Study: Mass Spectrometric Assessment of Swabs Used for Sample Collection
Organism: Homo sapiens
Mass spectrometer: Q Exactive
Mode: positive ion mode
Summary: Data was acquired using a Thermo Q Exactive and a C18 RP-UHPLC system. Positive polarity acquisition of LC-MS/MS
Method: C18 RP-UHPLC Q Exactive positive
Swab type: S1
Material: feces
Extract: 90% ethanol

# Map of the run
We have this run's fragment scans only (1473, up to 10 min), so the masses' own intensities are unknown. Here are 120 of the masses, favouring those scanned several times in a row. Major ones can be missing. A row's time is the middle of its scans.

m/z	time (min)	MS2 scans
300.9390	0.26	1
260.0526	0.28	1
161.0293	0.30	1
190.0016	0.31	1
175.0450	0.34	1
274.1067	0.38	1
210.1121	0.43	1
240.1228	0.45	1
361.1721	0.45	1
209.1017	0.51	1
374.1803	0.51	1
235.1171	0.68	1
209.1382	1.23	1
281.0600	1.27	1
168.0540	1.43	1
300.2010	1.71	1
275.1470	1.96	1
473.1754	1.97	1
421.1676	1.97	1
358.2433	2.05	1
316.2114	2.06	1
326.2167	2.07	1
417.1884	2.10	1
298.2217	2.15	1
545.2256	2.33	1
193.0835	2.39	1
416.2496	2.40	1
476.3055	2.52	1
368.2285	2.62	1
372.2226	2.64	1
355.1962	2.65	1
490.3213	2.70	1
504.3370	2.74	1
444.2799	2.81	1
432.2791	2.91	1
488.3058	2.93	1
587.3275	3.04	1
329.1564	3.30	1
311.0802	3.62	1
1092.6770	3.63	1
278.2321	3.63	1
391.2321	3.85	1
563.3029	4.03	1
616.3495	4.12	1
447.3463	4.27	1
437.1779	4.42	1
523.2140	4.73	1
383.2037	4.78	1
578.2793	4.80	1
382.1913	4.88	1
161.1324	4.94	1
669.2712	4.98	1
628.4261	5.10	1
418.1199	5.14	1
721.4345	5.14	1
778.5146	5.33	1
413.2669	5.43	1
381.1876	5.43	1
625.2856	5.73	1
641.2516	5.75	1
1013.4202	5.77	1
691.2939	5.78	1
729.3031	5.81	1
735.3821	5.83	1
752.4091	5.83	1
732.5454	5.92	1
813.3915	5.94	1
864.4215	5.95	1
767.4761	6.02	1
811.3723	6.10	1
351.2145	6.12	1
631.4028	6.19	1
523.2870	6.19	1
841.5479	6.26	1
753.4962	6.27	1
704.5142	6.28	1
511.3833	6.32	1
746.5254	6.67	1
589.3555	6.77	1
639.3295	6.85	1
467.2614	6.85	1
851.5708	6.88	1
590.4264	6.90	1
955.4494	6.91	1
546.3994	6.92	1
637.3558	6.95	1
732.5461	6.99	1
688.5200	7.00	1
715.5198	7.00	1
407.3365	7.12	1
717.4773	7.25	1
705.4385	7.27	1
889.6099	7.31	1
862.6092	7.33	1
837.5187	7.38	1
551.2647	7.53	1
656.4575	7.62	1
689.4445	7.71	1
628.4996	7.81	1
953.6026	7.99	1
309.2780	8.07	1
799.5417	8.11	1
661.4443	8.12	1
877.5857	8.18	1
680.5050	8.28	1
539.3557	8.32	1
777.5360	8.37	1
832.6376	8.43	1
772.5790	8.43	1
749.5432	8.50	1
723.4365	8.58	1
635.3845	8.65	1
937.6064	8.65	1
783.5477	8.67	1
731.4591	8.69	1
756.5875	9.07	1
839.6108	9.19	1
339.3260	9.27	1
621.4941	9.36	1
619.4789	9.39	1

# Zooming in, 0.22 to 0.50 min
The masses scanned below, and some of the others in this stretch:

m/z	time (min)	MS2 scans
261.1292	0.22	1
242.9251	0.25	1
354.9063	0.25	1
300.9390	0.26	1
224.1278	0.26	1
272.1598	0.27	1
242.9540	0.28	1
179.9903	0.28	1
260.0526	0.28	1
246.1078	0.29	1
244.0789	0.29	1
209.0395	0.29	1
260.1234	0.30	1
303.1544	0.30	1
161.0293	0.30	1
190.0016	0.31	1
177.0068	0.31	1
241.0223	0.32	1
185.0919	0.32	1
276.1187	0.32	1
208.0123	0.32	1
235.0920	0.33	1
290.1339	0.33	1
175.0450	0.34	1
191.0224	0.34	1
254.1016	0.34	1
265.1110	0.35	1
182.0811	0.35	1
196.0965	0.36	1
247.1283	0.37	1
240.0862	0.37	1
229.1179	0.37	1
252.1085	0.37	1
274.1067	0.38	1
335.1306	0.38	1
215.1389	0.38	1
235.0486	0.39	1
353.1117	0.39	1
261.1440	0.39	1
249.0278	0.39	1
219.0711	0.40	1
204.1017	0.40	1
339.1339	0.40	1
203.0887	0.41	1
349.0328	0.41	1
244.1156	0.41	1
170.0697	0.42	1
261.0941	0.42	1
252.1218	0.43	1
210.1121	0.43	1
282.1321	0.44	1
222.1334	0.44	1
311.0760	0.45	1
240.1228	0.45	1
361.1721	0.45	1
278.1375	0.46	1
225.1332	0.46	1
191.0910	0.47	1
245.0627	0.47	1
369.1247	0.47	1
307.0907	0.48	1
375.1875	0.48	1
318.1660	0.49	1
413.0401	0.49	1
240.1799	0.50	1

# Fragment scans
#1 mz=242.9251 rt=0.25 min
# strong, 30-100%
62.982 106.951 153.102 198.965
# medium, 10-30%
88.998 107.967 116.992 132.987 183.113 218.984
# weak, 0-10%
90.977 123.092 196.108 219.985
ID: Formula: undetermined. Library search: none.

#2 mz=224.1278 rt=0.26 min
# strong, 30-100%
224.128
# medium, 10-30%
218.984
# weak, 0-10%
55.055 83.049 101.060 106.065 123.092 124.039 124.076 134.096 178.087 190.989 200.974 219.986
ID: Best ion formula, uncertain: C12H18NO3+.

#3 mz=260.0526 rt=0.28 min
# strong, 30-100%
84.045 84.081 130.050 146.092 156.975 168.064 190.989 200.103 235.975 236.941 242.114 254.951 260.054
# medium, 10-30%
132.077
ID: Composition C11H11NNaO5+; not identified further. Another ion of the same compound would help confirm this.

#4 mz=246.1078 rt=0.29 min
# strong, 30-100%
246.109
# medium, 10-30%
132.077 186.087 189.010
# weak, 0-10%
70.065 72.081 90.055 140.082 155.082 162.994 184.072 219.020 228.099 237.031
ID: Composition C9H16N3O5+; not identified further. (p = 0.97).
Fragment ions:
- 70.065 = C4H8N+ loss of C5H8N2O5
- 72.081 = C4H10N+ loss of C5H6N2O5
- 90.055 = C3H8NO2+ loss of C6H8N2O3
- 132.077 = C4H10N3O2+ loss of C5H6O3
- 140.082 = C6H10N3O+ loss of C3H6O4
- 155.082 = C7H11N2O2+ loss of C2H5NO3
- 186.087 = C7H12N3O3+ loss of C2H4O2
- 228.099 = C9H14N3O4+ loss of H2O
- 246.109 = C9H16N3O5+ (precursor)

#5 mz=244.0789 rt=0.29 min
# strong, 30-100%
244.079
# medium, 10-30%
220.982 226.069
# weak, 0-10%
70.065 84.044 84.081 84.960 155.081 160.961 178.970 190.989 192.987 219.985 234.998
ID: Best ion formula, uncertain: C8H15NNaO6+. Another ion of the same compound would help confirm this.

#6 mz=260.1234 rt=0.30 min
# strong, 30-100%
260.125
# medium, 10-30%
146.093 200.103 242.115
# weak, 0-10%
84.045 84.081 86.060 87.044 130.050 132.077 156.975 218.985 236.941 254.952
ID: Composition C10H18N3O5+; not identified further. (p = 0.98).
Fragment ions:
- 84.045 = C4H6NO+ loss of C6H12N2O4
- 84.081 = C5H10N+ loss of C5H8N2O5
- 86.060 = C4H8NO+ loss of C6H10N2O4
- 87.044 = C4H7O2+ loss of C6H11N3O3
- 130.050 = C5H8NO3+ loss of C5H10N2O2
- 132.077 = C4H10N3O2+ loss of C6H8O3
- 146.093 = C5H12N3O2+ loss of C5H6O3
- 200.103 = C8H14N3O3+ loss of C2H4O2
- 242.115 = C10H16N3O4+ loss of H2O
- 260.125 = C10H18N3O5+ (precursor)

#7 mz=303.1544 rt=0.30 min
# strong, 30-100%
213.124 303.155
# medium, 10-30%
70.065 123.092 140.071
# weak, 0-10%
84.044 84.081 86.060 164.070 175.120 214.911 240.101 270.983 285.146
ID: Composition C13H23N2O6+; not identified further. (p = 0.93).
Fragment ions:
- 70.065 = C4H8N+
- 84.044 = C4H6NO+
- 84.081 = C5H10N+
- 86.060 = C4H8NO+
- 123.092 = C7H11N2+ loss of C6H12O6
- 140.071 = C7H10NO2+ loss of C6H13NO4
- 164.070 = C9H10NO2+
- 213.124 = C10H17N2O3+ loss of C3H6O3
- 285.146 = C13H21N2O5+ loss of H2O
- 303.155 = C13H23N2O6+ (precursor)

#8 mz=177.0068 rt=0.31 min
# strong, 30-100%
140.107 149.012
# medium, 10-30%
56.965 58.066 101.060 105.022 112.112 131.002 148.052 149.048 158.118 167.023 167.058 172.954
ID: Reads as calcium adduct ion (CaC4H9O5+). This scan alone may not settle the call. (p = 0.81)

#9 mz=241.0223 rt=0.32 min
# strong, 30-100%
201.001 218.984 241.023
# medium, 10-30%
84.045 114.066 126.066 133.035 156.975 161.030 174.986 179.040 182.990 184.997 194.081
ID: Low-mass fragments fit 84.045 C4H6NO+. Possible markers: 84.045 (glutamate or glutamine fragment). Formula: undetermined. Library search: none.

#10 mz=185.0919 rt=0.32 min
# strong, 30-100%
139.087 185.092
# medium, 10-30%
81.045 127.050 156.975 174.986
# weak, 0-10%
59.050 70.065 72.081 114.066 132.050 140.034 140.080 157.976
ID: Likely formula C8H12N2O3 ([M+H]+, ion C8H13N2O3+). (p = 0.92).
Fragment ions:
- 59.050 = C3H7O+ loss of C5H6N2O2
- 81.045 = C4H5N2+ loss of C4H8O3
- 127.050 = C5H7N2O2+ loss of C3H6O
- 139.087 = C7H11N2O+ loss of CH2O2
- 140.034 = C6H6NO3+ loss of C2H7N
- 185.092 = C8H13N2O3+ (precursor)

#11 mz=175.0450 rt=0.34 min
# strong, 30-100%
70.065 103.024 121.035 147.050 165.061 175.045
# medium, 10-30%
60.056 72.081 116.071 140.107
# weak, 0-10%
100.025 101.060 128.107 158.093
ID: Neutral losses: CO to 147.050. Formula: undetermined. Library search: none.

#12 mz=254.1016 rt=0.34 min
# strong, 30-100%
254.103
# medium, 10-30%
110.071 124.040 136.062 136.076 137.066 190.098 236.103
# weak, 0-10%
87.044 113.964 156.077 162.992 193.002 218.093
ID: Composition C12H16NO5+; not identified further. This scan alone may not settle the call.

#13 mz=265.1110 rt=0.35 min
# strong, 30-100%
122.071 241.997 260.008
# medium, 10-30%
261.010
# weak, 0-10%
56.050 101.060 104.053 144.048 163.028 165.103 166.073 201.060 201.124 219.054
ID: Best ion formula, uncertain: C12H17N4OS+. This scan alone may not settle the call. Some main peaks are unassigned, so the spectrum may be mixed.

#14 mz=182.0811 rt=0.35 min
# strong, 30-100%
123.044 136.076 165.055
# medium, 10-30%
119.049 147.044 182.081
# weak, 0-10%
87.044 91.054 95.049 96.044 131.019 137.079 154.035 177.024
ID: Putatively Tyrosine (C9H11NO3, [M+H]+): c1cc(CC(N)C(=O)O)ccc1O. (Organic acids and derivatives / Carboxylic acids and derivatives).
Fragment ions:
- 91.054 = C7H7+ loss of C2H5NO3
- 95.049 = C6H7O+ loss of C3H5NO2
- 119.049 = C8H7O+ loss of CH5NO2
- 123.044 = C7H7O2+ loss of C2H5NO
- 136.076 = C8H10NO+ loss of CH2O2
- 147.044 = C9H7O2+ loss of H2O + NH3
- 165.055 = C9H9O3+ loss of NH3
- 182.081 = C9H12NO3+ (precursor)

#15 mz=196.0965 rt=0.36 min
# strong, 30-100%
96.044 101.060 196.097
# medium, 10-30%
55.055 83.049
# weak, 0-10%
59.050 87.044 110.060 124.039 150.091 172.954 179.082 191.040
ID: Composition C10H14NO3+; not identified further. (p = 0.99).
Possible structures for C10H13NO3 [M+H]+ (probability):
- 0.14 5-(4-oxo-1-pyridinyl)pentanoic acid, O=C(O)CCCCn1ccc(=O)cc1
- 0.03 O=C([O-])CCCC[n+]1cccc(O)c1 (in silico)
- 0.83 other
Fragment ions:
- 55.055 = C4H7+ loss of C6H7NO3
- 83.049 = C5H7O+ loss of C5H7NO2
- 96.044 = C5H6NO+ loss of C5H8O2
- 101.060 = C5H9O2+ loss of C5H5NO
- 196.097 = C10H14NO3+ (precursor)

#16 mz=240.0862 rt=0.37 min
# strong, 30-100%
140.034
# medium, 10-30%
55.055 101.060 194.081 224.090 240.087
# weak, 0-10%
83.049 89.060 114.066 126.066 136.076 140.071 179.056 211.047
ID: Likely formula C11H13NO5 ([M+H]+, ion C11H14NO5+). (p = 0.90). Class: Pyridines and derivatives.
Fragment ions:
- 55.055 = C4H7+ loss of C7H7NO5
- 83.049 = C5H7O+ loss of C6H7NO4
- 89.060 = C4H9O2+ loss of C7H5NO3
- 101.060 = C5H9O2+ loss of C6H5NO3
- 136.076 = C8H10NO+ loss of C3H4O4
- 140.034 = C6H6NO3+ loss of C5H8O2
- 140.071 = C7H10NO2+ loss of C4H4O3
- 194.081 = C10H12NO3+ loss of CH2O2
- 240.087 = C11H14NO5+ (precursor)

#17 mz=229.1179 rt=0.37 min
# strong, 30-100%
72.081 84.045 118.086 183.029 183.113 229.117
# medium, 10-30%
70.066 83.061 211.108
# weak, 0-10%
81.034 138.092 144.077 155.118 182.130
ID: Composition C10H17N2O4+; not identified further. (p = 1.00). Class: Carboxylic acids and derivatives.
Possible structures for C10H16N2O4 [M+H]+ (probability):
- 0.18 Pyroglutamylvaline, CC(C)C(NC(=O)C1CCC(=O)N1)C(=O)O
- 0.03 3-(3,6-dioxo-5-propan-2-ylpiperazin-2-yl)propanoic acid, CC(C)C1NC(=O)C(CCC(=O)O)NC1=O
- 0.79 other
Fragment ions:
- 70.066 = C4H8N+ loss of C6H9NO4
- 72.081 = C4H10N+ loss of C6H7NO4
- 81.034 = C5H5O+ loss of C5H12N2O3
- 83.061 = C4H7N2+ loss of C6H10O4
- 84.045 = C4H6NO+ loss of C6H11NO3
- 118.086 = C5H12NO2+ loss of C5H5NO2
- 138.092 = C8H12NO+ loss of C2H5NO3
- 155.118 = C8H15N2O+ loss of C2H2O3
- 183.113 = C9H15N2O2+ loss of CH2O2
- 211.108 = C10H15N2O3+ loss of H2O
- 229.117 = C10H17N2O4+ (precursor)

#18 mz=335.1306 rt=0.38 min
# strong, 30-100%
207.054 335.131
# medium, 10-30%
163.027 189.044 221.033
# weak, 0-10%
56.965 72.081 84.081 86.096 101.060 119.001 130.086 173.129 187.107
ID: Low-mass fragments fit 130.086 C6H12NO2+, 101.060 C5H9O2+, 86.096 C5H12N+, 84.081 C5H10N+, 72.081 C4H10N+. Formula: undetermined. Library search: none.

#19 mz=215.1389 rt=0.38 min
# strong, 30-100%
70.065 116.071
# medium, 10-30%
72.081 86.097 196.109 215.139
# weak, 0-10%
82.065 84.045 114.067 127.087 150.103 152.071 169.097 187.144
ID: Composition C10H19N2O3+; not identified further. (p = 1.00). Class: Carboxylic acids and derivatives.
Fragment ions:
- 70.065 = C4H8N+ loss of C6H11NO3
- 72.081 = C4H10N+ loss of C6H9NO3
- 82.065 = C5H8N+ loss of C5H11NO3
- 84.045 = C4H6NO+ loss of C6H13NO2
- 86.097 = C5H12N+ loss of C5H7NO3
- 116.071 = C5H10NO2+ loss of C5H9NO
- 127.087 = C6H11N2O+ loss of C4H8O2
- 152.071 = C8H10NO2+
- 187.144 = C9H19N2O2+ loss of CO
- 215.139 = C10H19N2O3+ (precursor)

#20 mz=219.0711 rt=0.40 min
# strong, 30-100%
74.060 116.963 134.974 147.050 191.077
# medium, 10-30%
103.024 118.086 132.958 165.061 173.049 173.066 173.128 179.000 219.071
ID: Neutral losses: CO to 191.077, CH2O2 to 173.066. Formula: undetermined. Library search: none.

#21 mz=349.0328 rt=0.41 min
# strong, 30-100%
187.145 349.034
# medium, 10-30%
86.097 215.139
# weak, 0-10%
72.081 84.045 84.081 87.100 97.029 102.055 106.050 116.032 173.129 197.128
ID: Reads as inorganic or metal-containing ion. This scan alone may not settle the call. (p = 0.78)

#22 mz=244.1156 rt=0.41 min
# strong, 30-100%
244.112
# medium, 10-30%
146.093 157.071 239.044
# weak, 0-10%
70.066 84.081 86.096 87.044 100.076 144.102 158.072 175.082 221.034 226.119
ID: Low-mass fragments fit 144.102 C7H14NO2+, 100.076 C5H10NO+, 87.044 C4H7O2+, 86.096 C5H12N+, 84.081 C5H10N+, 70.066 C4H8N+. Possible markers: 84.081 (lysine or pipecolate immonium), 70.066 (proline immonium). Formula: undetermined. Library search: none.

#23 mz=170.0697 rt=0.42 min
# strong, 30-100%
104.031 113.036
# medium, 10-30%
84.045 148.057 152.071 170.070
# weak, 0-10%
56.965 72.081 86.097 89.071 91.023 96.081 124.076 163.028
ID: Low-mass fragments fit 124.076 C7H10NO+, 96.081 C6H10N+, 89.071 C3H9N2O+. Formula: undetermined. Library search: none.

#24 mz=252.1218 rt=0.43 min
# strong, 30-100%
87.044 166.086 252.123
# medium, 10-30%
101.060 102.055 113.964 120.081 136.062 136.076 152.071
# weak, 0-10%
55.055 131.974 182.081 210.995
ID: Composition C13H18NO4+; not identified further. (p = 0.98).
Fragment ions:
- 55.055 = C4H7+ loss of C9H11NO4
- 87.044 = C4H7O2+ loss of C9H11NO2
- 101.060 = C5H9O2+ loss of C8H9NO2
- 102.055 = C4H8NO2+ loss of C9H10O2
- 120.081 = C8H10N+ loss of C5H8O4
- 136.076 = C8H10NO+ loss of C5H8O3
- 152.071 = C8H10NO2+ loss of C5H8O2
- 166.086 = C9H12NO2+ loss of C4H6O2
- 182.081 = C9H12NO3+ loss of C4H6O
- 252.123 = C13H18NO4+ (precursor)

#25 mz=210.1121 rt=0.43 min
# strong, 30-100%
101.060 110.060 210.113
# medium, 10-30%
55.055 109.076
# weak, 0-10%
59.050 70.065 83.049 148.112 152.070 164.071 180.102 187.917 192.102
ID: Composition C11H16NO3+; not identified further. (p = 0.99).
Possible structures for C11H15NO3 [M+H]+ (probability):
- 0.06 5-(4-methyl-2-oxo-1-pyridinyl)pentanoic acid, Cc1ccn(CCCCC(=O)O)c(=O)c1
- 0.04 5-(3-methyl-2-oxo-1-pyridinyl)pentanoic acid, Cc1cccn(CCCCC(=O)O)c1=O
- 0.90 other
Fragment ions:
- 55.055 = C4H7+ loss of C7H9NO3
- 59.050 = C3H7O+ loss of C8H9NO2
- 70.065 = C4H8N+ loss of C7H8O3
- 83.049 = C5H7O+ loss of C6H9NO2
- 101.060 = C5H9O2+ loss of C6H7NO
- 110.060 = C6H8NO+ loss of C5H8O2
- 152.070 = C8H10NO2+ loss of C3H6O
- 164.071 = C9H10NO2+ loss of C2H6O
- 180.102 = C10H14NO2+ loss of CH2O
- 192.102 = C11H14NO2+ loss of H2O
- 210.113 = C11H16NO3+ (precursor)

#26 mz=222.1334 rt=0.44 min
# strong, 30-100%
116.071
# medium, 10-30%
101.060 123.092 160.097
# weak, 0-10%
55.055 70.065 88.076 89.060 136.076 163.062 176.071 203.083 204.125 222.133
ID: Likely formula C9H19NO5 ([M+H]+, ion C9H20NO5+). (p = 0.78).
Fragment ions:
- 55.055 = C4H7+ loss of C5H13NO5
- 70.065 = C4H8N+ loss of C5H12O5
- 88.076 = C4H10NO+ loss of C5H10O4
- 101.060 = C5H9O2+ loss of C4H11NO3
- 116.071 = C5H10NO2+ loss of C4H10O3
- 136.076 = C8H10NO+
- 160.097 = C7H14NO3+ loss of C2H6O2
- 222.133 = C9H20NO5+ (precursor)

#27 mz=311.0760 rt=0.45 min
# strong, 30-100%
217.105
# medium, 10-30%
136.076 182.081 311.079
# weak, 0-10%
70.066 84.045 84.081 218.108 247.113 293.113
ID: Low-mass fragments fit 136.076 C8H10NO+, 84.045 C4H6NO+. Possible markers: 136.076 (tyrosine immonium). Formula: undetermined. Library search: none.

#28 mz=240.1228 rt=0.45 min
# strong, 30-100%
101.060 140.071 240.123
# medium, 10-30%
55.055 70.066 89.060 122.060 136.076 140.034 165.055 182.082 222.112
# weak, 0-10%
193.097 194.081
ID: Likely formula C12H17NO4 ([M+H]+, ion C12H18NO4+). (p = 0.84).
Fragment ions:
- 55.055 = C4H7+ loss of C8H11NO4
- 70.066 = C4H8N+ loss of C8H10O4
- 89.060 = C4H9O2+ loss of C8H9NO2
- 101.060 = C5H9O2+ loss of C7H9NO2
- 122.060 = C7H8NO+ loss of C5H10O3
- 136.076 = C8H10NO+ loss of C4H8O3
- 140.034 = C6H6NO3+ loss of C6H12O
- 140.071 = C7H10NO2+ loss of C5H8O2
- 165.055 = C9H9O3+ loss of C3H9NO
- 182.082 = C9H12NO3+ loss of C3H6O
- 194.081 = C10H12NO3+ loss of C2H6O
- 222.112 = C12H16NO3+ loss of H2O
- 240.123 = C12H18NO4+ (precursor)

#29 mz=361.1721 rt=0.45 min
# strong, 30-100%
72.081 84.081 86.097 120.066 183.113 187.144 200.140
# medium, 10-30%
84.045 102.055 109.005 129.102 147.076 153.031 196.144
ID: Likely formula C14H24N4O7 ([M+H]+, ion C14H25N4O7+). (p = 0.90).
Fragment ions:
- 72.081 = C4H10N+
- 84.045 = C4H6NO+
- 84.081 = C5H10N+
- 86.097 = C5H12N+
- 102.055 = C4H8NO2+
- 120.066 = C4H10NO3+
- 129.102 = C6H13N2O+
- 147.076 = C5H11N2O3+
- 183.113 = C9H15N2O2+ loss of C5H10N2O5
- 187.144 = C9H19N2O2+ loss of C5H6N2O5
- 196.144 = C10H18N3O+ loss of C4H7NO6
- 200.140 = C9H18N3O2+ loss of C5H7NO5

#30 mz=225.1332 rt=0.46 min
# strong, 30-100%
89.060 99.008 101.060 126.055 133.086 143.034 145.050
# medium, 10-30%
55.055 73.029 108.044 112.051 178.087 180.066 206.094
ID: Best ion formula, uncertain: C9H21O6+. The call may need more than this one scan. (p = 0.76).
Possible structures for C9H20O6 [M+H]+ (probability):
- 0.16 3-[2-[2-(2-hydroxyethoxy)ethoxy]ethoxy]propane-1,2-diol, OCCOCCOCCOCC(O)CO
- 0.06 OCCOCCOCC(O)COCCO
- 0.03 2-[2,3-bis(2-hydroxyethoxy)propoxy]ethanol, OCCOCC(COCCO)OCCO
- 0.75 other
Fragment ions:
- 55.055 = C4H7+
- 73.029 = C3H5O2+
- 89.060 = C4H9O2+ loss of C5H12O4
- 99.008 = C4H3O3+
- 101.060 = C5H9O2+
- 145.050 = C6H9O4+

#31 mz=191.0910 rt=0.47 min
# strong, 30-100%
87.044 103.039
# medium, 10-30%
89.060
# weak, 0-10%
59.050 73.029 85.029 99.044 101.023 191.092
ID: Composition C8H15O5+; not identified further. (p = 0.99).
Possible structures for C8H14O5 [M+H]+ (probability):
- 0.19 2-(1,3-dioxolan-2-ylmethoxymethyl)-1,3-dioxolane, C1COC(COCC2OCCO2)O1
- 0.04 2-[2-[2-(2-hydroxyethoxy)ethenoxy]ethenoxy]ethanol, OCCOC=COC=COCCO
- 0.77 other
Fragment ions:
- 59.050 = C3H7O+ loss of C5H8O4
- 87.044 = C4H7O2+ loss of C4H8O3
- 89.060 = C4H9O2+ loss of C4H6O3
- 103.039 = C4H7O3+ loss of C4H8O2
- 191.092 = C8H15O5+ (precursor)

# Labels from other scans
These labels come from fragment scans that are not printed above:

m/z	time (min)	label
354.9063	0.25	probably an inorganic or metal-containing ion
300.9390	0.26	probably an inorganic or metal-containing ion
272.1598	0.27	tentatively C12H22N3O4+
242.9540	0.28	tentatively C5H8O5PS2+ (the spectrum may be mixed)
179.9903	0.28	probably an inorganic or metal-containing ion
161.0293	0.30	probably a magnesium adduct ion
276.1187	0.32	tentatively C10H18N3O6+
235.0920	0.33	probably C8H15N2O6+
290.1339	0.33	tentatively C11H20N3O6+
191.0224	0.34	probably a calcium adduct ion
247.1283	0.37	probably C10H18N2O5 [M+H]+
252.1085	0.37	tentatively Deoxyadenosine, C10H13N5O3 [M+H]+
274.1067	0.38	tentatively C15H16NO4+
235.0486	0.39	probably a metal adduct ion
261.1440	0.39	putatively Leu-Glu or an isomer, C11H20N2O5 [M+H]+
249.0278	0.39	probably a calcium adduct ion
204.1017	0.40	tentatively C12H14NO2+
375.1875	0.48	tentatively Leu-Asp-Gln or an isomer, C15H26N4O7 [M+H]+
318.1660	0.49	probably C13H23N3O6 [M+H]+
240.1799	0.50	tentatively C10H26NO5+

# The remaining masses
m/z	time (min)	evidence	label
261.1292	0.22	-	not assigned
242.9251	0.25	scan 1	not assigned
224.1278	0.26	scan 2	tentatively C12H18NO3+
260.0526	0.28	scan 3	probably C11H11NNaO5+
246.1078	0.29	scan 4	C9H16N3O5+
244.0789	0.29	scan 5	tentatively C8H15NNaO6+
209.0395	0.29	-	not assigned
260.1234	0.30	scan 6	C10H18N3O5+
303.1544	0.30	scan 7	C13H23N2O6+
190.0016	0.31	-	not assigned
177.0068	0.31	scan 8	probably a calcium adduct ion
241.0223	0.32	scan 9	not assigned
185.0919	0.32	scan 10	probably C8H12N2O3 [M+H]+
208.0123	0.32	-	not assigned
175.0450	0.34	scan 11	not assigned
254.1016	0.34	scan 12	probably C12H16NO5+
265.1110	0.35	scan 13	tentatively C12H17N4OS+ (the spectrum may be mixed)
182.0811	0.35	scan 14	putatively Tyrosine, C9H11NO3 [M+H]+
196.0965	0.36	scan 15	C10H14NO3+
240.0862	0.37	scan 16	probably C11H13NO5 [M+H]+
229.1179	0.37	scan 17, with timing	probably [M+H-H2O]+ of the molecule that gives 247.1283 (C10H18N2O5)
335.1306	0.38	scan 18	not assigned
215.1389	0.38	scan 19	C10H19N2O3+
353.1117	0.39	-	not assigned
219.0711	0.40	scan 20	not assigned
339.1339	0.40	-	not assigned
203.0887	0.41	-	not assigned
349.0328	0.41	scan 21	probably an inorganic or metal-containing ion
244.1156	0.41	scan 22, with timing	probably [M+Na]+ of the molecule that gives 222.1334 (C9H19NO5)
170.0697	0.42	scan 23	not assigned
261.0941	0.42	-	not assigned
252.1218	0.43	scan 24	C13H18NO4+
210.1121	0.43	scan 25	C11H16NO3+
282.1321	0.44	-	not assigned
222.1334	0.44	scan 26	probably C9H19NO5 [M+H]+
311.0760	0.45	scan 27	not assigned
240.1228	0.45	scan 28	probably C12H17NO4 [M+H]+
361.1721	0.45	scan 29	probably C14H24N4O7 [M+H]+
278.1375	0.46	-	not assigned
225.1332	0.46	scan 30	tentatively C9H21O6+
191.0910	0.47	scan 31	C8H15O5+
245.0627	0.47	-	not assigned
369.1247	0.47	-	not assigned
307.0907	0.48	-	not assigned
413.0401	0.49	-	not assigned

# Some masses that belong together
- At 0.37 min, 2 masses probably come from one molecule, C10H18N2O5: 247.1283 [M+H]+ and 229.1179 [M+H-H2O]+.
- At 0.44 min, 2 masses probably come from one molecule, C9H19NO5: 222.1334 [M+H]+ and 244.1156 [M+Na]+.